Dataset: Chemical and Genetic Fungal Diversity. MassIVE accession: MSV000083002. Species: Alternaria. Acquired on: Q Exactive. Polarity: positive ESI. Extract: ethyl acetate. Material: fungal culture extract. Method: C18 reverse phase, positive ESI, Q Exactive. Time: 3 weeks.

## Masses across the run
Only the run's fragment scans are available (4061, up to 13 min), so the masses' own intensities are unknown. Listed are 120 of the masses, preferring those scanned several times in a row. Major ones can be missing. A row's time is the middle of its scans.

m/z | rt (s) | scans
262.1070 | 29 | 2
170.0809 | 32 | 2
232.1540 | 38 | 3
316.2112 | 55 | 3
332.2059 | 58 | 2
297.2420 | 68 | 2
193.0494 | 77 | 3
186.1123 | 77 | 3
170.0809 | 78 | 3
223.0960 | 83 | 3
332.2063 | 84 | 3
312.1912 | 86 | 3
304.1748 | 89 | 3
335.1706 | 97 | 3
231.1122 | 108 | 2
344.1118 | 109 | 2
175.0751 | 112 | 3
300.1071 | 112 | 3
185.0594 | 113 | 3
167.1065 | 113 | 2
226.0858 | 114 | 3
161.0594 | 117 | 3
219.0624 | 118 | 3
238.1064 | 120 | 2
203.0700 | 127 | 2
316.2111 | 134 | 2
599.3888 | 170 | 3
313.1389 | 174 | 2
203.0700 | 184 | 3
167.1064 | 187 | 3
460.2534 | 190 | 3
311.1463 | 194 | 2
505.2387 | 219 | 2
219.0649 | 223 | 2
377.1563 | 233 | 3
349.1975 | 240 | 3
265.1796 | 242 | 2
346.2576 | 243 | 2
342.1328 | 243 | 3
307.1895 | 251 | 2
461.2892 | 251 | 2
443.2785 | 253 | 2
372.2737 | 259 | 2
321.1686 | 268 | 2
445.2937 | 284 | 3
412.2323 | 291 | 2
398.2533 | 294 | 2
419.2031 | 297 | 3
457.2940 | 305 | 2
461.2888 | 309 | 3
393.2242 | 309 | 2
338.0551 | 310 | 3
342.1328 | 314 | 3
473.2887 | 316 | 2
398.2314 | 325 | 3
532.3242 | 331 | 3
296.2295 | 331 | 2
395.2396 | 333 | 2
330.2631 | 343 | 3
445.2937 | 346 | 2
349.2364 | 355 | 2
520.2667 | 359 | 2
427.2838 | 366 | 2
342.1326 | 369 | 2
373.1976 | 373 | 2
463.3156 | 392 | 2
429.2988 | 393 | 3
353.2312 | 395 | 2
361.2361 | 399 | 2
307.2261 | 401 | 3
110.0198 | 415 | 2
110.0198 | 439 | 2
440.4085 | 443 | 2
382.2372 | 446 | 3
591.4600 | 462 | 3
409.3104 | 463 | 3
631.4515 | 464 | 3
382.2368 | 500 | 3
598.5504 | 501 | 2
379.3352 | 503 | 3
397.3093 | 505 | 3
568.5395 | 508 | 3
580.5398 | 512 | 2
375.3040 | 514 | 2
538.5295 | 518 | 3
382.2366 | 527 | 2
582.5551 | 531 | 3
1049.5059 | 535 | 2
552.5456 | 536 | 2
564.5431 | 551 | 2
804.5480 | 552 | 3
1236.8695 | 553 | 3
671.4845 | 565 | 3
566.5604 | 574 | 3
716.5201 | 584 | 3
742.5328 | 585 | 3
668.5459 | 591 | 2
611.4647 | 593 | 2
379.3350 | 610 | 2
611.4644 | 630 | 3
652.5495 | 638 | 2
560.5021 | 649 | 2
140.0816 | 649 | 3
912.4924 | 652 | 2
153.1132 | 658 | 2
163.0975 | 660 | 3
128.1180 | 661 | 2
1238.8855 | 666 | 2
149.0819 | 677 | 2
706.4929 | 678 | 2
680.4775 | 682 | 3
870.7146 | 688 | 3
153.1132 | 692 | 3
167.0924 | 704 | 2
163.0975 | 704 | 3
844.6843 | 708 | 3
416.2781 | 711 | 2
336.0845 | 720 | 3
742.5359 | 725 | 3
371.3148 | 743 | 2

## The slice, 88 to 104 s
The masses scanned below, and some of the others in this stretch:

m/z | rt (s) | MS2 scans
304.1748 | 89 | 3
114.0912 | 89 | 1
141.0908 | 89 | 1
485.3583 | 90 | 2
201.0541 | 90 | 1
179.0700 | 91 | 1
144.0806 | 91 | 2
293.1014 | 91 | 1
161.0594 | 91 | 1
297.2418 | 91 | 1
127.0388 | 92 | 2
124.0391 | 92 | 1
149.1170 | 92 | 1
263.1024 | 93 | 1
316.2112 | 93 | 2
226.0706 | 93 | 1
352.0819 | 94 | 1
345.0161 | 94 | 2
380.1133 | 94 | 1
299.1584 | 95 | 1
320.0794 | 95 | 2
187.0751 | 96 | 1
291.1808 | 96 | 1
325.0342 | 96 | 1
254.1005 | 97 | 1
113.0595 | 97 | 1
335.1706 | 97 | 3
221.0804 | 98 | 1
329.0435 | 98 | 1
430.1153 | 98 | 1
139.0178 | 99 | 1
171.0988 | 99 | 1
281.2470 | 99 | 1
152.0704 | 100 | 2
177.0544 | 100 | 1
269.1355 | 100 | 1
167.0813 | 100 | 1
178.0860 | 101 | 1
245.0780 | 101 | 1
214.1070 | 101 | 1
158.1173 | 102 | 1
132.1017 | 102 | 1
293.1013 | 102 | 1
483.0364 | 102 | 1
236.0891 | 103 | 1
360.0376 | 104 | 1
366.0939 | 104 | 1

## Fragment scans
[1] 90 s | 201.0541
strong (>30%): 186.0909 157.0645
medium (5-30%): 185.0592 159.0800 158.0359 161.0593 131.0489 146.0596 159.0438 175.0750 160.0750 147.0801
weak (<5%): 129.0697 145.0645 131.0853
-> Tentative composition C12H9O3+. Much of the strong signal is not assigned to this ion.

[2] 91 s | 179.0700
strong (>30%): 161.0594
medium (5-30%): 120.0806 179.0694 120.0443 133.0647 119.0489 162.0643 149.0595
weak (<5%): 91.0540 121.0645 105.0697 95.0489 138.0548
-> Level 4: C10H10O3 | [M+H]+.
Peaks:
91.0540: C7H7+ loss of C3H4O3
105.0697: C8H9+ loss of C2H2O3
119.0489: C8H7O+ loss of C2H4O2
121.0645: C8H9O+ loss of C2H2O2
133.0647: C9H9O+ loss of CH2O2
149.0595: C9H9O2+ loss of CH2O
161.0594: C10H9O2+ loss of H2O
179.0694: C10H11O3+ (precursor)

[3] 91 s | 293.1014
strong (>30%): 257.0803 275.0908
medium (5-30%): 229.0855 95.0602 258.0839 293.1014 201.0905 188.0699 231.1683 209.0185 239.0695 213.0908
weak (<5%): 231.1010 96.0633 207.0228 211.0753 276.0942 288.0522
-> Level 3: C15H16O6 | [M+H]+ | Altenuene or isomer | COc1cc(O)c2c(c1)C1=CC(O)C(O)CC1(C)OC2=O.
Peaks:
201.0905: C13H13O2+ loss of C2H4O4
211.0753: C14H11O2+
213.0908: C14H13O2+ loss of CH4O4
229.0855: C14H13O3+ loss of CH2O2 + H2O
231.1010: C14H15O3+ loss of CH2O3
239.0695: C15H11O3+ loss of 3 H2O
257.0803: C15H13O4+ loss of 2 H2O
275.0908: C15H15O5+ loss of H2O
293.1014: C15H17O6+ (precursor)

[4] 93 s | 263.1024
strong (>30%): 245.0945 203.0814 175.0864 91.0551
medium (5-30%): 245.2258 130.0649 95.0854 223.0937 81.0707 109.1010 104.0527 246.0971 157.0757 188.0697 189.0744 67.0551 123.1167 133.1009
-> Ion C13H15N2O4+, likely [M+H]+ of C13H14N2O4; structure open.

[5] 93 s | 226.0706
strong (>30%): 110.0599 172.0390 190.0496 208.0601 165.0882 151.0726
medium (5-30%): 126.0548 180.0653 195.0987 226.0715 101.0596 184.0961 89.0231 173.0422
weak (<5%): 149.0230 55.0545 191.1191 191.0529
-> Ion C10H12NO5+, likely [M+H]+ of C10H11NO5; structure open. Estimated probability 0.99.
Peaks:
55.0545: C4H7+ loss of C6H5NO5
89.0231: C3H5O3+ loss of C7H7NO2
101.0596: C5H9O2+ loss of C5H3NO3
110.0599: C6H8NO+ loss of C4H4O4
126.0548: C6H8NO2+ loss of C4H4O3
149.0230: C8H5O3+ loss of C2H7NO2
172.0390: C10H6NO2+ loss of 3 H2O
180.0653: C9H10NO3+ loss of CH2O2
190.0496: C10H8NO3+ loss of 2 H2O
208.0601: C10H10NO4+ loss of H2O
226.0715: C10H12NO5+ (precursor)
Chance of each structure for C10H11NO5 [M+H]+:
O=C(O)CC(O)C(=O)Nc1ccccc1O (in silico), p=0.07
O=C(CC(O)C(=O)O)Nc1ccccc1O (in silico), p=0.03
something else, p=0.90

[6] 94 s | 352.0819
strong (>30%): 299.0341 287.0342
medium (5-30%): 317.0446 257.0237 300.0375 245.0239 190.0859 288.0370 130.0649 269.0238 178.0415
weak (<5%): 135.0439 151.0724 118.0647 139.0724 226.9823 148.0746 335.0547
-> Tentatively CC(=O)Nc1ccc(C(O)C(CO)NC(=O)C(Cl)Cl)cc1 (C13H16Cl2N2O4, [M+NH4]+). Estimated probability 0.66. Class: Benzene and substituted derivatives.
Peaks:
118.0647: C8H8N+
130.0649: C9H8N+
135.0439: C8H7O2+
178.0415: C10H9ClN+
190.0859: C11H12NO2+
245.0239: C10H11Cl2N2O+ loss of C3H9NO3
257.0237: C11H11Cl2N2O+
269.0238: C12H11Cl2N2O+
287.0342: C12H13Cl2N2O2+
299.0341: C13H13Cl2N2O2+ loss of 2 H2O + NH3
317.0446: C13H15Cl2N2O3+ loss of H2O + NH3
Chance of each structure for C13H16Cl2N2O4 [M+NH4]+:
CC(=O)Nc1ccc(C(O)C(CO)NC(=O)C(Cl)Cl)cc1, p=0.66
CC(=O)Nc1cccc(C(O)C(CO)NC(=O)C(Cl)Cl)c1 (in silico), p=0.03
something else, p=0.31

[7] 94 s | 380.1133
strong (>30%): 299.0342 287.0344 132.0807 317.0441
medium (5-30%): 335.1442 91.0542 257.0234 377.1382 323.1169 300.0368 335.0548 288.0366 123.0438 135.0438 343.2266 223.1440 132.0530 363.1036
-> Low-mass fragments fit 132.0807 C9H10N+, 123.0438 C7H7O2+, 91.0542 C7H7+. Commonly read as 91.0542 (benzyl or tropylium), though other structures fit. No formula scored well. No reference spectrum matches.

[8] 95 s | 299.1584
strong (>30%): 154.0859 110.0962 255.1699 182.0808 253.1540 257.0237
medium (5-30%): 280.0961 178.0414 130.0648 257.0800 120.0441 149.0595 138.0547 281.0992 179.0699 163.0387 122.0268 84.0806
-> Precursor loses CO2 to 255.1699, CH2O2 to 253.1540. Low-mass fragments fit 154.0859 C8H12NO2+, 138.0547 C7H8NO2+, 130.0648 C9H8N+, 110.0962 C7H12N+, 84.0806 C5H10N+. No formula scored well. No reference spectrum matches.

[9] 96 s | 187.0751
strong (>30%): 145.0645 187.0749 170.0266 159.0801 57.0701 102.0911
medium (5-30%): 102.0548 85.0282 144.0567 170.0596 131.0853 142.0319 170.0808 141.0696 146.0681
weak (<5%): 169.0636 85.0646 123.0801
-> Tentative composition C12H11O2+. Estimated probability 0.81.
Peaks:
85.0282: C4H5O2+ loss of C8H6
131.0853: C10H11+ loss of C2O2
141.0696: C11H9+ loss of CH2O2
144.0567: C10H8O+•
145.0645: C10H9O+ loss of C2H2O
159.0801: C11H11O+ loss of CO
169.0636: C12H9O+ loss of H2O
187.0749: C12H11O2+ (precursor)

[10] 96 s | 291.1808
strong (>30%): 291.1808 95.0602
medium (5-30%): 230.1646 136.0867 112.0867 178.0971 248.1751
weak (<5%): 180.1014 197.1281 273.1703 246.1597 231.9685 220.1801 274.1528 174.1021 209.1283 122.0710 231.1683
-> Tentative composition C15H23N4O2+. Estimated probability 0.76.
Peaks:
95.0602: C5H7N2+ loss of C10H16N2O2
112.0867: C5H10N3+ loss of C10H13NO2
122.0710: C6H8N3+ loss of C9H15NO2
136.0867: C7H10N3+ loss of C8H13NO2
174.1021: C10H12N3+ loss of C5H11NO2
178.0971: C9H12N3O+ loss of C6H11NO
180.1014: C10H14NO2+ loss of C5H9N3
197.1281: C10H17N2O2+ loss of C5H6N2
209.1283: C11H17N2O2+ loss of C4H6N2
220.1801: C13H22N3+ loss of C2HNO2
230.1646: C14H20N3+ loss of CH3NO2
246.1597: C14H20N3O+ loss of CH3NO
248.1751: C14H22N3O+ loss of HNCO
273.1703: C15H21N4O+ loss of H2O
291.1808: C15H23N4O2+ (precursor)

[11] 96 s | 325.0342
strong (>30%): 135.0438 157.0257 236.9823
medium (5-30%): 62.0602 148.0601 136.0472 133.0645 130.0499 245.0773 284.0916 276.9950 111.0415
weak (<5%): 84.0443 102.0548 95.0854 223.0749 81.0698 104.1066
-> Low-mass fragments fit 148.0601 C5H10NO4+, 130.0499 C5H8NO3+, 62.0602 C2H8NO+. Formula candidates: C9H15N2O7P2+ 0.22. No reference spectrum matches.

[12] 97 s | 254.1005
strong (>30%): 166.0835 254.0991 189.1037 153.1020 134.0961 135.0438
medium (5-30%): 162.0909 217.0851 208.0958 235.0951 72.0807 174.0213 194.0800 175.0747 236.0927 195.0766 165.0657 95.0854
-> Precursor loses CH2O2 to 208.0958, C2H4O2 to 194.0800. Low-mass fragments fit 134.0961 C9H12N+, 95.0854 C7H11+, 72.0807 C4H10N+. No formula scored well. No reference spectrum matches.

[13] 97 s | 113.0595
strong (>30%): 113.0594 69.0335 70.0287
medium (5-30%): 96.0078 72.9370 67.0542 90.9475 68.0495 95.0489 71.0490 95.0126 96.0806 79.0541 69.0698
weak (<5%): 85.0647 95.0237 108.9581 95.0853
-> Composition C6H9O2+; not identified further. Possibly formed in the source.

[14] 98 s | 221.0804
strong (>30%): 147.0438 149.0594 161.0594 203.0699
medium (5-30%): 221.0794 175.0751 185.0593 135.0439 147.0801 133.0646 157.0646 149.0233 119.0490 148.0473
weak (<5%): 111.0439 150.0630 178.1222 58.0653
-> Composition C12H13O4+; not identified further. Estimated probability 1.00.
Peaks:
111.0439: C6H7O2+ loss of C6H6O2
119.0490: C8H7O+ loss of C4H6O3
133.0646: C9H9O+ loss of C3H4O3
135.0439: C8H7O2+ loss of C4H6O2
147.0438: C9H7O2+ loss of C3H6O2
147.0801: C10H11O+ loss of C2H2O3
149.0233: C8H5O3+ loss of C4H8O
149.0594: C9H9O2+ loss of C3H4O2
157.0646: C11H9O+ loss of CH2O2 + H2O
161.0594: C10H9O2+ loss of C2H4O2
175.0751: C11H11O2+ loss of CH2O2
185.0593: C12H9O2+ loss of 2 H2O
203.0699: C12H11O3+ loss of H2O
221.0794: C12H13O4+ (precursor)

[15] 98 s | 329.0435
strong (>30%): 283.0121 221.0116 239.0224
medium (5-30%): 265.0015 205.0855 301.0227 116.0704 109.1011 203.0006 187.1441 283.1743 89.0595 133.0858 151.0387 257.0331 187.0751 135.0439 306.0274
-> Low-mass fragments fit 116.0704 C5H10NO2+, 109.1011 C8H13+, 89.0595 C4H9O2+. No formula scored well. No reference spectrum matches.

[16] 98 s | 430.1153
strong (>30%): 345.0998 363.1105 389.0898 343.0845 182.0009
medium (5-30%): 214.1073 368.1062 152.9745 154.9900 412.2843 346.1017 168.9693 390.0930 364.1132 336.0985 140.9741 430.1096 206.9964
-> No formula scored well. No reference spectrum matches.

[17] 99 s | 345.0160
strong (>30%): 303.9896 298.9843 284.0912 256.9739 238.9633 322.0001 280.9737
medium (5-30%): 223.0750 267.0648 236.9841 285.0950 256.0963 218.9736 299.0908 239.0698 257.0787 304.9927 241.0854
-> Likely inorganic or metal-containing ion. Estimated probability 0.80.

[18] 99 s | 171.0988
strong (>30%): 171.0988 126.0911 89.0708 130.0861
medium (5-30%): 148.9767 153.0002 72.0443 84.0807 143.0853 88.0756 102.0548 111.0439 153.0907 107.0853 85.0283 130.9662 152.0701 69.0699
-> Tentative composition C5H11N6O+. The call may need more than this one scan.

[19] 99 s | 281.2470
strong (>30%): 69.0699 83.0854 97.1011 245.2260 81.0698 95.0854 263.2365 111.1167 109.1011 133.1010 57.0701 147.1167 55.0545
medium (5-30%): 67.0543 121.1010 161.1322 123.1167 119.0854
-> FA 18:2, C18H32O2, [M+H]+ (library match). Compound class: fatty acid.
Peaks:
57.0701: C4H9+
67.0543: C5H7+
69.0699: C5H9+
81.0698: C6H9+
83.0854: C6H11+ loss of C12H22O2
95.0854: C7H11+ loss of C11H22O2
97.1011: C7H13+ loss of C11H20O2
109.1011: C8H13+ loss of C10H20O2
111.1167: C8H15+ loss of C10H18O2
119.0854: C9H11+
123.1167: C9H15+ loss of C9H18O2
133.1010: C10H13+
147.1167: C11H15+
245.2260: C18H29+ loss of 2 H2O
263.2365: C18H31O+ loss of H2O

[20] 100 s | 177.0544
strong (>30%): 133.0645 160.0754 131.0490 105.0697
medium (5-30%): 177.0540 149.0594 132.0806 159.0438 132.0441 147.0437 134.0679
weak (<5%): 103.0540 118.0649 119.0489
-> Composition C10H9O3+; not identified further. Estimated probability 1.00.
Peaks:
103.0540: C8H7+ loss of C2H2O3
105.0697: C8H9+ loss of C2O3
131.0490: C9H7O+ loss of CH2O2
133.0645: C9H9O+ loss of CO2
147.0437: C9H7O2+ loss of CH2O
149.0594: C9H9O2+ loss of CO
159.0438: C10H7O2+ loss of H2O
177.0540: C10H9O3+ (precursor)

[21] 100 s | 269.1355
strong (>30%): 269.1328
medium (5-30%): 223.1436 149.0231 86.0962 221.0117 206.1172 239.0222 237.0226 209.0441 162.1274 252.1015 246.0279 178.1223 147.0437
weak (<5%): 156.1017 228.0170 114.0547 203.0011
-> Low-mass fragments fit 162.1274 C11H16N+, 86.0962 C5H12N+. Commonly read as 86.0962 (leucine or isoleucine immonium), though other structures fit. No formula scored well. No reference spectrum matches.

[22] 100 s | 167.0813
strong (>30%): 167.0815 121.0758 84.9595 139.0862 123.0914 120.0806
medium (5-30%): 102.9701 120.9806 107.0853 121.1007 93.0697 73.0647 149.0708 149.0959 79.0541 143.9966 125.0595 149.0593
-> Ion C8H11N2O2+, likely [M+H]+ of C8H10N2O2; structure open. Estimated probability 0.87.
Peaks:
73.0647: C4H9O+ loss of C4H2N2O
79.0541: C6H7+ loss of C2H4N2O2
93.0697: C7H9+ loss of CH2N2O2
121.0758: C7H9N2+ loss of CH2O2
123.0914: C7H11N2+ loss of CO2
125.0595: C7H9O2+ loss of CH2N2
139.0862: C7H11N2O+ loss of CO
149.0708: C8H9N2O+ loss of H2O
167.0815: C8H11N2O2+ (precursor)

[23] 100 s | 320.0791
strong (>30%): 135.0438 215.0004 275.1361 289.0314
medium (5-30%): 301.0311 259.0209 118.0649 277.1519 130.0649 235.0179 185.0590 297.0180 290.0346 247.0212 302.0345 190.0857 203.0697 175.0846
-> Low-mass fragments fit 130.0649 C9H8N+, 118.0649 C8H8N+. No formula scored well. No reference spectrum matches.

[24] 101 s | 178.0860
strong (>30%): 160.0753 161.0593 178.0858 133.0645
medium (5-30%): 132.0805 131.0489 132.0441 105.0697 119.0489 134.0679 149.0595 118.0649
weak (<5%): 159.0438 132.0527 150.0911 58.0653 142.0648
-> Composition C10H12NO2+; not identified further. Estimated probability 1.00.
Peaks:
105.0697: C8H9+ loss of C2H3NO2
118.0649: C8H8N+ loss of C2H4O2
119.0489: C8H7O+ loss of C2H5NO
131.0489: C9H7O+ loss of CH5NO
132.0441: C8H6NO+ loss of C2H6O
132.0805: C9H10N+ loss of CH2O2
133.0645: C9H9O+ loss of CH3NO
149.0595: C9H9O2+ loss of CH3N
160.0753: C10H10NO+ loss of H2O
161.0593: C10H9O2+ loss of NH3
178.0858: C10H12NO2+ (precursor)
Chance of each structure for C10H11NO2 [M+H]+:
5-Hydroxytryptophol, OCCc1c[nH]c2ccc(O)cc12, p=0.11
2-(1H-indol-3-yl)ethane-1,1-diol, OC(O)Cc1c[nH]c2ccccc12, p=0.04
something else, p=0.85

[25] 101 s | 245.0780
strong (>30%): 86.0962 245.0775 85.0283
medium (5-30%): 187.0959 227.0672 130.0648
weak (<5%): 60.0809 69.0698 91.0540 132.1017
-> Low-mass fragments fit 86.0962 C5H12N+, 85.0283 C4H5O2+. Commonly read as 86.0962 (leucine or isoleucine immonium), 85.0283 (the acylcarnitine marker), though other structures fit. No formula scored well. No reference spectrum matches.

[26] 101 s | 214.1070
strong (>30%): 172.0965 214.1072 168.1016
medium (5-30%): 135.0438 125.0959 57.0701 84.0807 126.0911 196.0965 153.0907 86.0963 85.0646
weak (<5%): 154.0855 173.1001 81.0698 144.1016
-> Composition C10H16NO4+; not identified further. Estimated probability 1.00.
Peaks:
57.0701: C4H9+ loss of C6H7NO4
84.0807: C5H10N+ loss of C5H6O4
85.0646: C5H9O+ loss of C5H7NO3
86.0963: C5H12N+ loss of C5H4O4
125.0959: C8H13O+ loss of C2H3NO3
126.0911: C7H12NO+ loss of C3H4O3
135.0438: C8H7O2+
153.0907: C9H13O2+ loss of CH3NO2
154.0855: C8H12NO2+ loss of C2H4O2
168.1016: C9H14NO2+ loss of CH2O2
172.0965: C8H14NO3+ loss of C2H2O
196.0965: C10H14NO3+ loss of H2O
214.1072: C10H16NO4+ (precursor)

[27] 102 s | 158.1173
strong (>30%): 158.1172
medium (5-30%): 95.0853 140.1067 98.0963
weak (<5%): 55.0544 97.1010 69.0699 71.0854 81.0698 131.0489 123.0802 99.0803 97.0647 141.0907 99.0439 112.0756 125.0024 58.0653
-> Composition C8H16NO2+; not identified further. Estimated probability 0.98.
Peaks:
55.0544: C4H7+ loss of C4H9NO2
58.0653: C3H8N+ loss of C5H8O2
69.0699: C5H9+ loss of C3H7NO2
71.0854: C5H11+ loss of C3H5NO2
81.0698: C6H9+ loss of C2H7NO2
95.0853: C7H11+ loss of CH5NO2
97.0647: C6H9O+ loss of C2H7NO
97.1010: C7H13+ loss of CH3NO2
98.0963: C6H12N+ loss of C2H4O2
99.0439: C5H7O2+ loss of C3H9N
99.0803: C6H11O+ loss of C2H5NO
112.0756: C6H10NO+ loss of C2H6O
123.0802: C8H11O+ loss of H2O + NH3
140.1067: C8H14NO+ loss of H2O
141.0907: C8H13O2+ loss of NH3
158.1172: C8H16NO2+ (precursor)

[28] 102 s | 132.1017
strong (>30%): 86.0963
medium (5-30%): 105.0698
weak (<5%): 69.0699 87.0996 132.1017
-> Ion C6H14NO2+, likely [M+H]+ of C6H13NO2; structure open. Estimated probability 0.95. Class: Carboxylic acids and derivatives.
Peaks:
69.0699: C5H9+ loss of CH5NO2
86.0963: C5H12N+ loss of CH2O2
132.1017: C6H14NO2+ (precursor)
Chance of each structure for C6H13NO2 [M+H]+:
Leucine, CC(C)CC(N)C(=O)O, p=0.31
Isoleucine, CCC(C)C(N)C(=O)O, p=0.05
something else, p=0.64

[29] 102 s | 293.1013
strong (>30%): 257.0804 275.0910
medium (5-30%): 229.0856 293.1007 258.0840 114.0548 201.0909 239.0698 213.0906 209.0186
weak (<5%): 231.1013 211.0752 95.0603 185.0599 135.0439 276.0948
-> [M+H]+ of C15H16O6. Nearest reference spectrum Altenuene, COc1cc(O)c2c(c1)C1=CC(O)C(O)CC1(C)OC2=O; the fit is partial, so an isomer is as likely.
Peaks:
201.0909: C13H13O2+ loss of C2H4O4
211.0752: C14H11O2+
213.0906: C14H13O2+ loss of CH4O4
229.0856: C14H13O3+ loss of CH2O2 + H2O
231.1013: C14H15O3+ loss of CH2O3
239.0698: C15H11O3+ loss of 3 H2O
257.0804: C15H13O4+ loss of 2 H2O
275.0910: C15H15O5+ loss of H2O
293.1007: C15H17O6+ (precursor)

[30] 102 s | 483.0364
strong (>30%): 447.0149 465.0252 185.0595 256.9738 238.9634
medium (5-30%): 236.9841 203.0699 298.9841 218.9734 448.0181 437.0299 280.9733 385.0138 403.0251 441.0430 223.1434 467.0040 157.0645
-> Likely metal adduct ion. Estimated probability 0.51.

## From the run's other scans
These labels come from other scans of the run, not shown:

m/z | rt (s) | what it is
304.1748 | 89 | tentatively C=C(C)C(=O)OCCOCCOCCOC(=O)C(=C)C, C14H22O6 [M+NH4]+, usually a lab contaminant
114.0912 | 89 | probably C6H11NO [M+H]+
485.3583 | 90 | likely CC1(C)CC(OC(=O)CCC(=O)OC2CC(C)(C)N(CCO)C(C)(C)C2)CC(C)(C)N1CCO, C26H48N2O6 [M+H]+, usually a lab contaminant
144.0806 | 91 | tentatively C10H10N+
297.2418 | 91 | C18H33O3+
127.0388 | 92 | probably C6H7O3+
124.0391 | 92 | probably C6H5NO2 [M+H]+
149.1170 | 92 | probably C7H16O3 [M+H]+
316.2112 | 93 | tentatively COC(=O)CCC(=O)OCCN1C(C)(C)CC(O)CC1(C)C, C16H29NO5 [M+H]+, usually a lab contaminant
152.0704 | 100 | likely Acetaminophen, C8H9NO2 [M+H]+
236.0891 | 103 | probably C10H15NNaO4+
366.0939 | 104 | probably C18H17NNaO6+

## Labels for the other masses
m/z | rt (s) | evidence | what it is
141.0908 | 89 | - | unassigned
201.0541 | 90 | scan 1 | tentatively C12H9O3+ (the spectrum may be mixed)
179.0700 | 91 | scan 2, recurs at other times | probably C10H10O3 [M+H]+ (perhaps background, or a peak's tail)
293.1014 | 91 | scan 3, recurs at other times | tentatively Altenuene or an isomer, C15H16O6 [M+H]+ (perhaps background, or a peak's tail)
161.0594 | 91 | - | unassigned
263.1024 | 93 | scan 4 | probably C13H14N2O4 [M+H]+
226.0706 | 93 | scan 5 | probably C10H11NO5 [M+H]+
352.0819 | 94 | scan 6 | tentatively CC(=O)Nc1ccc(C(O)C(CO)NC(=O)C(Cl)Cl)cc1, C13H16Cl2N2O4 [M+NH4]+
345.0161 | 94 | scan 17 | probably an inorganic or metal-containing ion
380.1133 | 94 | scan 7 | unassigned
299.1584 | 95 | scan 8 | unassigned
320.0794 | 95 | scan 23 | unassigned
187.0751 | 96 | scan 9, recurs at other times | tentatively C12H11O2+ (perhaps background, or a peak's tail)
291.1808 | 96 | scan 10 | tentatively C15H23N4O2+
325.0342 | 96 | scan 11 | unassigned
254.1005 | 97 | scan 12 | unassigned
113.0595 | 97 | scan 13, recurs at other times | probably C6H9O2+ (perhaps background, or a peak's tail)
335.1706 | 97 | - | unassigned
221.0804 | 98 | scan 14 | C12H13O4+
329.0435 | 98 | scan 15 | unassigned
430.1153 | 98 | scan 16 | unassigned
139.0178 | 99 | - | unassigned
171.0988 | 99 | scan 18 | tentatively C5H11N6O+
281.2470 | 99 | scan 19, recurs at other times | putatively FA 18:2, C18H32O2 [M+H]+ (perhaps background, or a peak's tail)
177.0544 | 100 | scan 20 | C10H9O3+
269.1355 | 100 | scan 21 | unassigned
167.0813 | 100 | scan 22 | probably C8H10N2O2 [M+H]+
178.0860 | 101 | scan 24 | C10H12NO2+
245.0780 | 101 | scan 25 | unassigned
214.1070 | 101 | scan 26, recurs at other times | C10H16NO4+ (perhaps background, or a peak's tail)
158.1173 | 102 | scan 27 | C8H16NO2+
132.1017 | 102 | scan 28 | probably C6H13NO2 [M+H]+
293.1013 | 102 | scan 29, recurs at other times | tentatively Altenuene or an isomer, C15H16O6 [M+H]+ (perhaps background, or a peak's tail)
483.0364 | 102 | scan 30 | probably a metal adduct ion
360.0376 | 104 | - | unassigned